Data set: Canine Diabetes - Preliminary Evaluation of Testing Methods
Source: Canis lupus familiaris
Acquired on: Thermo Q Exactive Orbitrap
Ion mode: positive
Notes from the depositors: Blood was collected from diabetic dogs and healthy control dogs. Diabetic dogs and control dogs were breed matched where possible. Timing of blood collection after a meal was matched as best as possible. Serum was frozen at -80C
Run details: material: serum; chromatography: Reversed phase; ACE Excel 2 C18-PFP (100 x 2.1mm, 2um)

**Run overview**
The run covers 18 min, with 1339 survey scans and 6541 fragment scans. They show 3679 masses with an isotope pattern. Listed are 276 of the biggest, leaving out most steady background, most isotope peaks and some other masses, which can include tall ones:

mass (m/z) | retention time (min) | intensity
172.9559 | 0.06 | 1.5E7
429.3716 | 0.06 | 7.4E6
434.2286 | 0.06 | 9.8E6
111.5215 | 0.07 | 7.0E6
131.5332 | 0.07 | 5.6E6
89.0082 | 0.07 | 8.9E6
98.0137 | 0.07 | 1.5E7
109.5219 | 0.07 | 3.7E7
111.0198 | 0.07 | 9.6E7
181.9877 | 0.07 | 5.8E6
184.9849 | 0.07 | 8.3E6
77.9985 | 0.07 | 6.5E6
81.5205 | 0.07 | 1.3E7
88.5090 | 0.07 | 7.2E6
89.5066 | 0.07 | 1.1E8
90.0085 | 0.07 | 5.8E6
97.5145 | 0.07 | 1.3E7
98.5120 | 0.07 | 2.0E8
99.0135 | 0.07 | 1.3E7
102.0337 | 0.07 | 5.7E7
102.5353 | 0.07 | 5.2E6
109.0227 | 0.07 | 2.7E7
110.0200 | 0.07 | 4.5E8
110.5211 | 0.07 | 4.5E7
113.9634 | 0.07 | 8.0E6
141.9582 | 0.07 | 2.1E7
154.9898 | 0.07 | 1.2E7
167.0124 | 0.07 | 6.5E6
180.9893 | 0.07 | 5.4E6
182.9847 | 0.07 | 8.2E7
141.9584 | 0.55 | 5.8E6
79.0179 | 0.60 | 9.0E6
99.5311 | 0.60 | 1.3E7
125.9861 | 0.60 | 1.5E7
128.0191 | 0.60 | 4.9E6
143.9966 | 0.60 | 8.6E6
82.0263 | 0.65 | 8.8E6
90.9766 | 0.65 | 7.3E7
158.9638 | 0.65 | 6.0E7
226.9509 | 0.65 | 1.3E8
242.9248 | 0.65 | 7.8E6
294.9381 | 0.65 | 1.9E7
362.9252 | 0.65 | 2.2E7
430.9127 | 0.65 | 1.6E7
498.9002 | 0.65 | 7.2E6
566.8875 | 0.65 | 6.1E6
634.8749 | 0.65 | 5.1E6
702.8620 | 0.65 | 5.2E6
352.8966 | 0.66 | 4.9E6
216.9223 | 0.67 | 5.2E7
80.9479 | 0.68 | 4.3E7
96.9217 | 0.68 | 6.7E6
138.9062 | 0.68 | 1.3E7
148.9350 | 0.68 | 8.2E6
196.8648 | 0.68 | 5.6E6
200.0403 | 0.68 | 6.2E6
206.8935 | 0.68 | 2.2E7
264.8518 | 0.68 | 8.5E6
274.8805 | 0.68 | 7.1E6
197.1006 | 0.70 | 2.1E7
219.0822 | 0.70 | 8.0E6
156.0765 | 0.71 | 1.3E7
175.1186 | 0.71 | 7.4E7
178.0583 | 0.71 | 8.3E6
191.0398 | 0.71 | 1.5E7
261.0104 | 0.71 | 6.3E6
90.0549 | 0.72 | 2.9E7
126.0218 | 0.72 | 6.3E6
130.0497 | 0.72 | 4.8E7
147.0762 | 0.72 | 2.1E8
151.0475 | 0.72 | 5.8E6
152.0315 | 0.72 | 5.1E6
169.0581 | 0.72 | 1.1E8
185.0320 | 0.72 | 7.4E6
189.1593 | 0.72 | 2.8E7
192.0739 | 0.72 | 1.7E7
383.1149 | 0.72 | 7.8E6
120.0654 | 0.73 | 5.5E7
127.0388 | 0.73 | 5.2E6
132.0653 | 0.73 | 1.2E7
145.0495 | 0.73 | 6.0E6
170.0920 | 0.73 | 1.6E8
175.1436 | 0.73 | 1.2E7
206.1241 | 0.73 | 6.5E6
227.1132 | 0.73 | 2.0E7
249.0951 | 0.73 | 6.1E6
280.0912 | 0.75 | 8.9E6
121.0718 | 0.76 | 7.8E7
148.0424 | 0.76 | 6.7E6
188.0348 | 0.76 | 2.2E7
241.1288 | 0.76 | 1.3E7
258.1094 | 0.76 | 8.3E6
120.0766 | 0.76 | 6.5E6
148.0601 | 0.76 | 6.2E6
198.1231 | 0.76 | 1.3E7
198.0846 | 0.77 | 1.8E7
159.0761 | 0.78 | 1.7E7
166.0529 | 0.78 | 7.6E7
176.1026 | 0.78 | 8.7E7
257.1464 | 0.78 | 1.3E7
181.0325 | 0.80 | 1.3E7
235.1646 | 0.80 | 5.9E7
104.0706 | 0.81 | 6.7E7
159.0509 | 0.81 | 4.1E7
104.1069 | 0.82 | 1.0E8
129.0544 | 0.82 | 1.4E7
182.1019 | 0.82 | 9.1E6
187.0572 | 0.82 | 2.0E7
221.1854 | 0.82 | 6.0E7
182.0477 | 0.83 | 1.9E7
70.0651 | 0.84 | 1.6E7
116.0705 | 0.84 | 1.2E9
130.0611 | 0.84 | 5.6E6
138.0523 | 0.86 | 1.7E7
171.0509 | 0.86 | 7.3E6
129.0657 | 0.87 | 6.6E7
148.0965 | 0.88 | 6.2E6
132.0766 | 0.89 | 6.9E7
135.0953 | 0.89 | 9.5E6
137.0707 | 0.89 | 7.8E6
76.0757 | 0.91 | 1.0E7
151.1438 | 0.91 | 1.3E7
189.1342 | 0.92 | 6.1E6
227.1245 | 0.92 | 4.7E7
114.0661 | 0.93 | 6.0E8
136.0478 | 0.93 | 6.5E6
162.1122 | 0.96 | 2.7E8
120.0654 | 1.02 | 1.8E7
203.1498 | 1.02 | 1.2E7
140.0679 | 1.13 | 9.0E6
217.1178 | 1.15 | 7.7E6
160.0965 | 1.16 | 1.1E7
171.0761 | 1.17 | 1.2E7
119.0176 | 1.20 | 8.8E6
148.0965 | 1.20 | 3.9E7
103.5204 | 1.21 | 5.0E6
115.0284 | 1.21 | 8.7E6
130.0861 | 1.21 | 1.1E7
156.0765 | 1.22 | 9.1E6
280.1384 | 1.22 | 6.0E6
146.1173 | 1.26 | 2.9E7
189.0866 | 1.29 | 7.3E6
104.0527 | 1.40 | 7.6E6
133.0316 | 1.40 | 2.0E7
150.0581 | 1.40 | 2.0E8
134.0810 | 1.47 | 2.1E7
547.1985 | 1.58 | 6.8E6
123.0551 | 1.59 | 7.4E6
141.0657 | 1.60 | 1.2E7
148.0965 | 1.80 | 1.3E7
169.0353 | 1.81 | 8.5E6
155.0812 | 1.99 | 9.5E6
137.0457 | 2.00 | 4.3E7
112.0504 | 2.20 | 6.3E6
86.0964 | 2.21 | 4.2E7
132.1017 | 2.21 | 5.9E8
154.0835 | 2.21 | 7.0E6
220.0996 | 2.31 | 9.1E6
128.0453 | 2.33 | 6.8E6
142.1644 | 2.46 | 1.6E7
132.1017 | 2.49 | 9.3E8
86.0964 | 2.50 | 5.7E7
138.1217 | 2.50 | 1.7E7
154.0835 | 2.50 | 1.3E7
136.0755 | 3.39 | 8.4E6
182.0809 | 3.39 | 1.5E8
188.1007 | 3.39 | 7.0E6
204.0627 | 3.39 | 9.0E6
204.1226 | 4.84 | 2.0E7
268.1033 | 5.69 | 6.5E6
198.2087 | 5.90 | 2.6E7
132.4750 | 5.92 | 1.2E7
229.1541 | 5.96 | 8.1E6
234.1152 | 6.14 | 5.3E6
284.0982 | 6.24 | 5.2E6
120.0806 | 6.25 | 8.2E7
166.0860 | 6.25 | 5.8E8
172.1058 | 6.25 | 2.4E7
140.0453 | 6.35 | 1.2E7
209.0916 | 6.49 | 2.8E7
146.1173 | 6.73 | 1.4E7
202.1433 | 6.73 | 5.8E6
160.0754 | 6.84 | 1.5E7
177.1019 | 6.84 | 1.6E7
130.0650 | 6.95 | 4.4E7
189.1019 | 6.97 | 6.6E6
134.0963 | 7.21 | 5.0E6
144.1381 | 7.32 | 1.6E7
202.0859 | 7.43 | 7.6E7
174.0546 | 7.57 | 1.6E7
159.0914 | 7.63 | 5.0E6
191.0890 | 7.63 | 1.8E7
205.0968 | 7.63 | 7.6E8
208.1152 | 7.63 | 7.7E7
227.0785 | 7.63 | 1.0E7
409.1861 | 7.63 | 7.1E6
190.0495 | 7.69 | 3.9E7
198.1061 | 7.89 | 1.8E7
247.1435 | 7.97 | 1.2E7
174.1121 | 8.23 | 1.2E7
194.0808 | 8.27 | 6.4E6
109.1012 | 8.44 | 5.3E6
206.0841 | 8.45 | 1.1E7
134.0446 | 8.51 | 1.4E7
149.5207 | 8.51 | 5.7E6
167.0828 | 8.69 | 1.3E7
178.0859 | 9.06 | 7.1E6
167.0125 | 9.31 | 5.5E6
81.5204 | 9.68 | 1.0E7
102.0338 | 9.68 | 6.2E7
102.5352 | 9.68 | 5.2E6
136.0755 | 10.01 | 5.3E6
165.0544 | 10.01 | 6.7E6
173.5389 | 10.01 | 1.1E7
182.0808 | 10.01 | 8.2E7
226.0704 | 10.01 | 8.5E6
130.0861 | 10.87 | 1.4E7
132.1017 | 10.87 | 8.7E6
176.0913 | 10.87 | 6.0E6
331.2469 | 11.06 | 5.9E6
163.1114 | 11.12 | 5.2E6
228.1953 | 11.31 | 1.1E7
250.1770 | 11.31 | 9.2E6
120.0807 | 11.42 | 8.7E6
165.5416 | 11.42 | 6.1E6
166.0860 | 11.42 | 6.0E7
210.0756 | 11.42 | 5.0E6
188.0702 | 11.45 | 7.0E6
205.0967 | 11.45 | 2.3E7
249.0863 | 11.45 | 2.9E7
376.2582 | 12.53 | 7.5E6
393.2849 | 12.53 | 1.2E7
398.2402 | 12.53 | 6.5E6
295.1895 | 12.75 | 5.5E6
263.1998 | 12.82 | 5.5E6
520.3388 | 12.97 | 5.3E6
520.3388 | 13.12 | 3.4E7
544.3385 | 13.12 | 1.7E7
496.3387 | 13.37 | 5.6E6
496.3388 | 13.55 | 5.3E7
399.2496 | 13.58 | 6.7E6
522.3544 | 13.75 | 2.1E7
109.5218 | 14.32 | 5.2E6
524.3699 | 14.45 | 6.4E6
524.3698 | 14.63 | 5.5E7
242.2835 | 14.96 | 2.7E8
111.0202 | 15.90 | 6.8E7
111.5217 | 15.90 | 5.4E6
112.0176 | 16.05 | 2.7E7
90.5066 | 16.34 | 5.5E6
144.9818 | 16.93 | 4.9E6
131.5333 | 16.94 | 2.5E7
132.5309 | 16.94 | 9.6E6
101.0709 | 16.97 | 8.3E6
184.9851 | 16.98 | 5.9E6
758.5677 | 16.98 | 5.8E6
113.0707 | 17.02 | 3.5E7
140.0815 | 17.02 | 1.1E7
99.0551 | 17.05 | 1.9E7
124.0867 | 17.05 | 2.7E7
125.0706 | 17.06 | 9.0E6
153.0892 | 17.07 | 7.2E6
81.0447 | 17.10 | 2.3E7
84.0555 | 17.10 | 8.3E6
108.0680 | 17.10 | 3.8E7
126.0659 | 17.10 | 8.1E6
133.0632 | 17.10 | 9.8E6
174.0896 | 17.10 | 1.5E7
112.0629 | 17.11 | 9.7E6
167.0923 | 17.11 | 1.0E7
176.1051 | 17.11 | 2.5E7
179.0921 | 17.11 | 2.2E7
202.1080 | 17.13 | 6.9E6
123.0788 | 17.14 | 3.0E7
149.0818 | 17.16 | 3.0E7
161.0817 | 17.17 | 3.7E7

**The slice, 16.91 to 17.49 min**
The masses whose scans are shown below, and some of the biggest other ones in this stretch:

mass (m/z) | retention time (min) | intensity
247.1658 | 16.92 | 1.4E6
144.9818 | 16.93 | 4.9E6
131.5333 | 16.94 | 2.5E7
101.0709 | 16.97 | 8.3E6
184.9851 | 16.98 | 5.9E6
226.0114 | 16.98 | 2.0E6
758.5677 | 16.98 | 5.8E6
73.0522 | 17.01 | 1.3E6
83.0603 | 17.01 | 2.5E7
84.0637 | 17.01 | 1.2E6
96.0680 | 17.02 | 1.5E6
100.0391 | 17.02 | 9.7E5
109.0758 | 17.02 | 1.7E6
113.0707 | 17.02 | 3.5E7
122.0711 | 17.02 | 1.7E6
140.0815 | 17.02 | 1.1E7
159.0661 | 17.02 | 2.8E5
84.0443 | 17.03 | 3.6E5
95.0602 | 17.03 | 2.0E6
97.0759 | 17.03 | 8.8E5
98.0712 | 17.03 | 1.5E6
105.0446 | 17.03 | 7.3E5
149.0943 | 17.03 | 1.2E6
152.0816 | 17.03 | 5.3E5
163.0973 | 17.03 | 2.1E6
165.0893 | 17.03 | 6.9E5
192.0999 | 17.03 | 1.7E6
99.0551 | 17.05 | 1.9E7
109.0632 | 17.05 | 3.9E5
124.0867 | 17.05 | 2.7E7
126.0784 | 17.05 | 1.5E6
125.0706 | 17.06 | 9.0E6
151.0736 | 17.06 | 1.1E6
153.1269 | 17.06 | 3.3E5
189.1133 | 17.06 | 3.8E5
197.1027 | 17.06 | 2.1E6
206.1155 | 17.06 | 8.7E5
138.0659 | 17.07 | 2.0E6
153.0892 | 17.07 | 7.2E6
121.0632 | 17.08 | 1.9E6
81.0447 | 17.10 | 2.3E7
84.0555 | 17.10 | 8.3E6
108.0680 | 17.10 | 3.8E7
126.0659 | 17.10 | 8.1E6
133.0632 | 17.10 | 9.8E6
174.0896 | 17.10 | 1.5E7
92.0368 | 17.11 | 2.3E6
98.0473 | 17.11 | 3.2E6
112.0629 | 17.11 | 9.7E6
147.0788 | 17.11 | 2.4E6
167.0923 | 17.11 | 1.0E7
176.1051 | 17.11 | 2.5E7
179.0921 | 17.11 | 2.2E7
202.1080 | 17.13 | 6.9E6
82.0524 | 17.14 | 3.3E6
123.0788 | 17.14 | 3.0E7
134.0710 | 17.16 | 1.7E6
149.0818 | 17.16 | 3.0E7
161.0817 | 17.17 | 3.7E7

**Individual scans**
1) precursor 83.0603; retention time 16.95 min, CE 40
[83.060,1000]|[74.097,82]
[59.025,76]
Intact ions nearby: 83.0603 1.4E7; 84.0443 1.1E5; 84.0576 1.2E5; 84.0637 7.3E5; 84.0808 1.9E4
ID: The ion is C4H7N2+. This scan alone may not settle the call.

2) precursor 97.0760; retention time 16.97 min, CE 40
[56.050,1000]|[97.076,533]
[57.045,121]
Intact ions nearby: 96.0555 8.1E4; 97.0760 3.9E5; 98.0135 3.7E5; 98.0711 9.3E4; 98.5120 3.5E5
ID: The ion is C5H9N2+. Class: Azoles.
Assigned peaks:
  m/z 56.050 C3H6N+ (loss of C2H3N)
  m/z 57.045 C2H5N2+ (loss of C3H4)
  m/z 97.076 C5H9N2+ precursor

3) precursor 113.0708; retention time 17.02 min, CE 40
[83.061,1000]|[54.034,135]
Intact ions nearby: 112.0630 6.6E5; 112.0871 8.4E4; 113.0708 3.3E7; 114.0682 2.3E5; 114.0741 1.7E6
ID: The ion is C5H9N2O+.
Assigned peaks:
  m/z 54.034 C3H4N+ (loss of C2H5NO)
  m/z 83.061 C4H7N2+ (loss of CH2O)

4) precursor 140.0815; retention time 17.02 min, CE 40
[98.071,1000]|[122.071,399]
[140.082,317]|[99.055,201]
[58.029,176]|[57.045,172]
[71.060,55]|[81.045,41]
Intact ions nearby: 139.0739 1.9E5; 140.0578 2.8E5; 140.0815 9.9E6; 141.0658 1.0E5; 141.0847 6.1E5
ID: C6H10N3O+; most likely C6H9N3O as [M+H]+. No structure assigned. Class: Organonitrogen compounds.
Possible structures for C6H9N3O [M+H]+ (probability):
  N-(1-methylpyrazol-4-yl)acetamide, CC(=O)Nc1cnn(C)c1 (0.07)
  N-(2-methyl-1H-imidazol-5-yl)acetamide, CC(=O)Nc1cnc(C)[nH]1 (0.06)
  other (0.87)
Assigned peaks:
  m/z 57.045 C2H5N2+ (loss of C4H5NO)
  m/z 58.029 C2H4NO+ (loss of C4H6N2)
  m/z 71.060 C3H7N2+ (loss of C3H3NO)
  m/z 81.045 C4H5N2+ (loss of C2H5NO)
  m/z 98.071 C4H8N3+ (loss of C2H2O)
  m/z 99.055 C4H7N2O+ (loss of C2H3N)
  m/z 122.071 C6H8N3+ (loss of H2O)
  m/z 140.082 C6H10N3O+ precursor

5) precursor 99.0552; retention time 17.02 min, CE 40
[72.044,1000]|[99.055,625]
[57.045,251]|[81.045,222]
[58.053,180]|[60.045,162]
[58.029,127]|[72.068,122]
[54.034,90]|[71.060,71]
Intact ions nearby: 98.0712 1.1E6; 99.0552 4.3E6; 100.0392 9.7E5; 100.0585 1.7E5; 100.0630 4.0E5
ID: Comes out with scan 4, whose fragments include this mass, so it may be a piece formed before the scan. From this scan alone: The ion is C4H7N2O+.
Assigned peaks:
  m/z 54.034 C3H4N+ (loss of CH3NO)
  m/z 57.045 C2H5N2+ (loss of C2H2O)
  m/z 58.029 C2H4NO+ (loss of C2H3N)
  m/z 60.045 C2H6NO+ (loss of C2HN)
  m/z 71.060 C3H7N2+ (loss of CO)
  m/z 72.044 C3H6NO+ (loss of HCN)
  m/z 81.045 C4H5N2+ (loss of H2O)
  m/z 99.055 C4H7N2O+ precursor

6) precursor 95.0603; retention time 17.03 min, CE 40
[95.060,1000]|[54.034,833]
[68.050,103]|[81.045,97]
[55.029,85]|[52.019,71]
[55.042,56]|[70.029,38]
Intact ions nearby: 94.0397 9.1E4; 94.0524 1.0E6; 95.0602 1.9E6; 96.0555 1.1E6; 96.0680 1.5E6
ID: The ion is C5H7N2+.
Assigned peaks:
  m/z 52.019 C3H2N+ (loss of C2H5N)
  m/z 54.034 C3H4N+ (loss of C2H3N)
  m/z 55.029 C2H3N2+ (loss of C3H4)
  m/z 68.050 C4H6N+ (loss of HCN)
  m/z 81.045 C4H5N2+ (loss of CH2)
  m/z 95.060 C5H7N2+ precursor

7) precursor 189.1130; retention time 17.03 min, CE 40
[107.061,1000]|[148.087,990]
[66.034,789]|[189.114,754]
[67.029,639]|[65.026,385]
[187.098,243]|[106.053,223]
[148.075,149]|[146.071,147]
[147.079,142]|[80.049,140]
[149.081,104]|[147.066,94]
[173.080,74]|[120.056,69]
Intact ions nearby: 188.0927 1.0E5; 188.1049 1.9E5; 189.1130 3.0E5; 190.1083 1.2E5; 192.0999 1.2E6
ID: The ion is C10H13N4+.
Assigned peaks:
  m/z 65.026 C4H3N+•
  m/z 66.034 C4H4N+
  m/z 67.029 C3H3N2+
  m/z 80.049 C5H6N+
  m/z 106.053 C6H6N2+•
  m/z 107.061 C6H7N2+ (loss of C4H6N2)
  m/z 120.056 C6H6N3+ (loss of C4H7N)
  m/z 146.071 C8H8N3+ (loss of C2H5N)
  m/z 147.066 C7H7N4+ (loss of C3H6)
  m/z 147.079 C8H9N3+•
  m/z 148.075 C7H8N4+•
  m/z 148.087 C8H10N3+ (loss of C2H3N)
  m/z 149.081 C7H9N4+ (loss of C3H4)
  m/z 189.114 C10H13N4+ precursor

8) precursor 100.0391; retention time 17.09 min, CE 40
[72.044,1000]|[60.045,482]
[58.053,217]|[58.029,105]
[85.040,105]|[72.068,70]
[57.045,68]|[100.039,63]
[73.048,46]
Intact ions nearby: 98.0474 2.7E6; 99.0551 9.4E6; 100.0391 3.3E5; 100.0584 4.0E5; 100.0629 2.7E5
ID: C4H6NO2+; most likely C4H5NO2 as [M+H]+. No structure assigned. The spectrum may be mixed.
Assigned peaks:
  m/z 58.029 C2H4NO+ (loss of C2H2O)
  m/z 72.044 C3H6NO+ (loss of CO)
  m/z 100.039 C4H6NO2+ precursor

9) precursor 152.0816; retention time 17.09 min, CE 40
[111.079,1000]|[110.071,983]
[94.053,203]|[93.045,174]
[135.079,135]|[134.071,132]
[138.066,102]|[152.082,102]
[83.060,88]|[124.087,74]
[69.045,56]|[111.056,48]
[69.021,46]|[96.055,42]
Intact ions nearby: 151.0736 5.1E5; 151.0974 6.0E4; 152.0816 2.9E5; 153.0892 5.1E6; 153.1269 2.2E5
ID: Best ion formula, uncertain: C7H10N3O+.
Assigned peaks:
  m/z 69.045 C3H5N2+ (loss of C4H5NO)
  m/z 83.060 C4H7N2+ (loss of C3H3NO)
  m/z 93.045 C5H5N2+ (loss of C2H5NO)
  m/z 94.053 C5H6N2+•
  m/z 110.071 C5H8N3+ (loss of C2H2O)
  m/z 111.056 C5H7N2O+ (loss of C2H3N)
  m/z 124.087 C6H10N3+ (loss of CO)
  m/z 134.071 C7H8N3+ (loss of H2O)
  m/z 135.079 C7H9N3+•
  m/z 138.066 C6H8N3O+ (loss of CH2)
  m/z 152.082 C7H10N3O+ precursor

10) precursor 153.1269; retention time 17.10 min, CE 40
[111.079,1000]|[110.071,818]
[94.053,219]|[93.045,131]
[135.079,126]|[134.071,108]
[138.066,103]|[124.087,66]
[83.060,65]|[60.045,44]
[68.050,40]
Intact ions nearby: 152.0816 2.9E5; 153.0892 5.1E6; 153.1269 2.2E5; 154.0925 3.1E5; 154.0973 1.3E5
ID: The ion is C10H17O+. This scan alone may not settle the call. Some main peaks are unassigned, so the spectrum may be mixed. The spectrum may be mixed.

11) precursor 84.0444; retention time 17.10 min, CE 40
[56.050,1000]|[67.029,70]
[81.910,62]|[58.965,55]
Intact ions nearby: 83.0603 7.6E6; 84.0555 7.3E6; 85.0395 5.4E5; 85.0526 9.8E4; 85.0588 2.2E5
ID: C4H6NO+; most likely C4H5NO as [M+H]+. No structure assigned. This scan alone may not settle the call. The spectrum may be mixed.
Assigned peaks:
  m/z 56.050 C3H6N+ (loss of CO)

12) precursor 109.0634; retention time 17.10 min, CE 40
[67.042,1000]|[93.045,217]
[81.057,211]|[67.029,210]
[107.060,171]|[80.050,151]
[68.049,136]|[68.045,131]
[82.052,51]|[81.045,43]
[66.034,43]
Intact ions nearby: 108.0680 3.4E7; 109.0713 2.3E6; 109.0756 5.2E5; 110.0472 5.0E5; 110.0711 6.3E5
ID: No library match. No formula scored well. The spectrum may be mixed.

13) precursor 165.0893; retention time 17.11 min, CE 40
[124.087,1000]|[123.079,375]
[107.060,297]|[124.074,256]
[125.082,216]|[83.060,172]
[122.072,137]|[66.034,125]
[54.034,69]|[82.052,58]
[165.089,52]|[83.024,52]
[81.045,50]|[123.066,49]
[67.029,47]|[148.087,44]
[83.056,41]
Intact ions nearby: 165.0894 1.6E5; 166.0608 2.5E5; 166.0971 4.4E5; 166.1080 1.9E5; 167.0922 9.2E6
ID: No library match. No formula scored well. Losses from the precursor: C2H2O to 123.079.

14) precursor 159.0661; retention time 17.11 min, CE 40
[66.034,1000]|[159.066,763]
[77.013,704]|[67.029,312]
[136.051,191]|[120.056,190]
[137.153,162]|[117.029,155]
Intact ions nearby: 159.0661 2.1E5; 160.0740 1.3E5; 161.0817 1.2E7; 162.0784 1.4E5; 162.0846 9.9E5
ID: Best ion formula, uncertain: C8H7N4+.
Assigned peaks:
  m/z 66.034 C4H4N+ (loss of C4H3N3)
  m/z 67.029 C3H3N2+ (loss of C5H4N2)
  m/z 77.013 C4HN2+ (loss of C4H6N2)
  m/z 120.056 C6H6N3+ (loss of C2HN)
  m/z 159.066 C8H7N4+ precursor

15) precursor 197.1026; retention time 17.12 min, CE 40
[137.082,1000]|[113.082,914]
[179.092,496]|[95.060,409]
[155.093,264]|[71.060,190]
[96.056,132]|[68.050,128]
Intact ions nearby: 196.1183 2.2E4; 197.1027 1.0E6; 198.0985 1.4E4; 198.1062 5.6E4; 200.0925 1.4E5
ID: C8H13N4O2+; most likely C8H12N4O2 as [M+H]+. No structure assigned.
Assigned peaks:
  m/z 68.050 C4H6N+
  m/z 71.060 C3H7N2+
  m/z 95.060 C5H7N2+
  m/z 96.056 C4H6N3+
  m/z 113.082 C4H9N4+ (loss of C4H4O2)
  m/z 137.082 C6H9N4+ (loss of C2H4O2)
  m/z 155.093 C6H11N4O+ (loss of C2H2O)
  m/z 179.092 C8H11N4O+ (loss of H2O)

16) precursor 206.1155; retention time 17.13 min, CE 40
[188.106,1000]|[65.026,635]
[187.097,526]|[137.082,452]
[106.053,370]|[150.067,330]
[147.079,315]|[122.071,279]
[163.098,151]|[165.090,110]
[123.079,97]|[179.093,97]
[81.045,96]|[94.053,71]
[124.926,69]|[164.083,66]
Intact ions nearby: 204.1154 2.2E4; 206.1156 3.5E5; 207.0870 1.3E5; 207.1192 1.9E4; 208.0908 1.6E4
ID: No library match. No formula scored well. Losses from the precursor: H2O to 188.106.

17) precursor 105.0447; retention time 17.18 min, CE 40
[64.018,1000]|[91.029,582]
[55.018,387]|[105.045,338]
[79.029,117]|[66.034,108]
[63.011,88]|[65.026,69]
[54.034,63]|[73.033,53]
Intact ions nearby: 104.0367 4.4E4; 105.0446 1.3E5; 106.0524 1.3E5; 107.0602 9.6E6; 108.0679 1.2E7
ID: Best ion formula, uncertain: C6H5N2+.
Assigned peaks:
  m/z 64.018 C4H2N+ (loss of C2H3N)
  m/z 66.034 C4H4N+ (loss of C2HN)
  m/z 79.029 C4H3N2+ (loss of C2H2)
  m/z 91.029 C5H3N2+ (loss of CH2)
  m/z 105.045 C6H5N2+ precursor

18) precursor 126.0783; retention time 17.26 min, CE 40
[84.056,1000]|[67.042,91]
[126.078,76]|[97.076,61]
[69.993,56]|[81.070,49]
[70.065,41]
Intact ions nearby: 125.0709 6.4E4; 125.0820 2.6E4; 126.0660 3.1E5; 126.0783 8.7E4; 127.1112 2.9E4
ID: C4H8N5+; most likely C4H7N5 as [M+H]+. No structure assigned. The spectrum may be mixed.
Possible structures for C4H7N5 [M+H]+ (probability):
  2,4,6-Triaminopyrimidine, Nc1cc(N)nc(N)n1 (0.15)
  Acetoguanamine, Cc1nc(N)nc(N)n1 (0.08)
  other (0.77)
Assigned peaks:
  m/z 84.056 C3H6N3+ (loss of CH2N2)
  m/z 126.078 C4H8N5+ precursor

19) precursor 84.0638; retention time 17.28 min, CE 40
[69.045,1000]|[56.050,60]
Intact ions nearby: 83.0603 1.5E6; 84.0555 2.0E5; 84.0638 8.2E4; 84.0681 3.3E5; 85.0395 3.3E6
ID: C4H7N2+; most likely C4H6N2 as [M+H]+. No structure assigned. What was isolated is the M+1 isotope of that ion. The spectrum may be mixed.

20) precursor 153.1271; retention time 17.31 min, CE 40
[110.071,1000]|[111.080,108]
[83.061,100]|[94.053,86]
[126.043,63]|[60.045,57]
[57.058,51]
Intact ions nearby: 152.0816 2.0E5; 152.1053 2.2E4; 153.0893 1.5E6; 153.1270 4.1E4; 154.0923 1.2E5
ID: The ion is C10H17O+. This scan alone may not settle the call. Some main peaks are unassigned, so the spectrum may be mixed. The spectrum may be mixed.

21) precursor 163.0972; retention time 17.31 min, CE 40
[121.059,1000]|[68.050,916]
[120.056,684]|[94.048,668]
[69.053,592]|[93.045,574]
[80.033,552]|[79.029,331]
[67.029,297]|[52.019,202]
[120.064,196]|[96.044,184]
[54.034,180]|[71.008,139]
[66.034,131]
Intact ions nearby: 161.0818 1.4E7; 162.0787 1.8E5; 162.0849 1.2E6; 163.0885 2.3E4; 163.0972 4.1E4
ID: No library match. No formula scored well. The spectrum may be mixed.

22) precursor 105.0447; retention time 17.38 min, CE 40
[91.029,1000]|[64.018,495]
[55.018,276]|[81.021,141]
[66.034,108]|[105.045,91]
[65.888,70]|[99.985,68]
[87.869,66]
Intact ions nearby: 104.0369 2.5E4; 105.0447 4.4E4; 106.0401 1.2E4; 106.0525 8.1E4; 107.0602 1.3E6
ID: Best ion formula, uncertain: C6H5N2+.
Assigned peaks:
  m/z 64.018 C4H2N+ (loss of C2H3N)
  m/z 66.034 C4H4N+ (loss of C2HN)
  m/z 91.029 C5H3N2+ (loss of CH2)
  m/z 105.045 C6H5N2+ precursor

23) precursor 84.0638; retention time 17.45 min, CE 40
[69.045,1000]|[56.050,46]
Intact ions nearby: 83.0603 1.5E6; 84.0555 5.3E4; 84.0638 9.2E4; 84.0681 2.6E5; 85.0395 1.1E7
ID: C4H7N2+; most likely C4H6N2 as [M+H]+. No structure assigned. What was isolated is the M+1 isotope of that ion. The spectrum may be mixed.

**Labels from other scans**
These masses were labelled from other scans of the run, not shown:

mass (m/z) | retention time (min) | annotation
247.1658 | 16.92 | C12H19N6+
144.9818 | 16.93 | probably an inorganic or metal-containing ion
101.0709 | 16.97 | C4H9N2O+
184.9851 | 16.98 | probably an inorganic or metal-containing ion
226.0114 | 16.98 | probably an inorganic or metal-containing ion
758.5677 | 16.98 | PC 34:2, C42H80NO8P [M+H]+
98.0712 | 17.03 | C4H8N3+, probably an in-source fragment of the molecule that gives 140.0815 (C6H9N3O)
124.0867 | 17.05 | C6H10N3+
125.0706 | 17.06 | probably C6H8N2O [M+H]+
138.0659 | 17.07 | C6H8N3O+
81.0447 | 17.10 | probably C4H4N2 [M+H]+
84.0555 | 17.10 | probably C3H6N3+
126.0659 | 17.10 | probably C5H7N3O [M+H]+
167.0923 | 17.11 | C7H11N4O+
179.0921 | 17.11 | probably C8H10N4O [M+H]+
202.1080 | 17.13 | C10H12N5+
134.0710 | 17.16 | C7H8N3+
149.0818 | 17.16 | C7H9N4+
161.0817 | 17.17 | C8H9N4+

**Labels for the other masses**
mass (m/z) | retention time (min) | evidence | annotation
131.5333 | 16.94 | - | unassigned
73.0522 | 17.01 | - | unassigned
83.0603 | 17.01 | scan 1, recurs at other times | probably C4H7N2+ (perhaps background, or a peak's tail)
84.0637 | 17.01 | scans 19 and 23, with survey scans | probably an isotope peak of 83.0603
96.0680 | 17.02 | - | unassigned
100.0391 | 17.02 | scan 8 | probably C4H5NO2 [M+H]+ (the spectrum may be mixed)
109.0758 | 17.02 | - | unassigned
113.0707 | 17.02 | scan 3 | C5H9N2O+
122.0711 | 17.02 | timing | probably [M+H-H2O]+ of the molecule that gives 140.0815 (C6H9N3O)
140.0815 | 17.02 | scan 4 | probably C6H9N3O [M+H]+
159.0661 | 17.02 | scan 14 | tentatively C8H7N4+
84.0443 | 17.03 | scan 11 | probably C4H5NO [M+H]+ (the spectrum may be mixed)
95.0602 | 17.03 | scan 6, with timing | C5H7N2+, probably an in-source fragment of the molecule that gives 197.1027 (C8H12N4O2)
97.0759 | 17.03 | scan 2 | C5H9N2+
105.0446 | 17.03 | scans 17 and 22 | tentatively C6H5N2+
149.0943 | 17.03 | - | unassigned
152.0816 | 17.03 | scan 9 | tentatively C7H10N3O+
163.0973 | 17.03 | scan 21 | unassigned
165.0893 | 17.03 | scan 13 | unassigned
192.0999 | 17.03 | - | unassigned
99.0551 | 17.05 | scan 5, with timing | C4H7N2O+, probably an in-source fragment of the molecule that gives 140.0815 (C6H9N3O)
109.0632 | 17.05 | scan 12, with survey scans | probably an isotope peak of 107.0603
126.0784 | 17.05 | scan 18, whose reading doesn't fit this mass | unassigned
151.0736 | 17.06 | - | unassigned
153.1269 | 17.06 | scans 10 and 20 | probably C10H17O+ (the spectrum may be mixed)
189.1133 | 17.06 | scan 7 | C10H13N4+
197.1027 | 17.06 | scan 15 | probably C8H12N4O2 [M+H]+
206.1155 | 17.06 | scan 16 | unassigned
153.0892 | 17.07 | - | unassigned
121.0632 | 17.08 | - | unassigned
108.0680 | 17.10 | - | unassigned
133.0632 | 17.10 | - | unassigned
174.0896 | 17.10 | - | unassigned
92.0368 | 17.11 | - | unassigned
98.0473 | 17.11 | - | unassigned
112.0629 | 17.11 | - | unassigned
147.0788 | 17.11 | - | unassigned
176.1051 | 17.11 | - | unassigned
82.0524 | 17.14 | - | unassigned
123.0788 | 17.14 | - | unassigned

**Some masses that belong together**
- At 17.02 min, 4 masses probably come from one molecule, C6H9N3O: 140.0815 [M+H]+, 122.0711 [M+H-H2O]+, 98.0712 fragment and 99.0551 fragment.
- At 17.06 min, 2 masses probably come from one molecule, C8H12N4O2: 197.1027 [M+H]+ and 95.0602 fragment.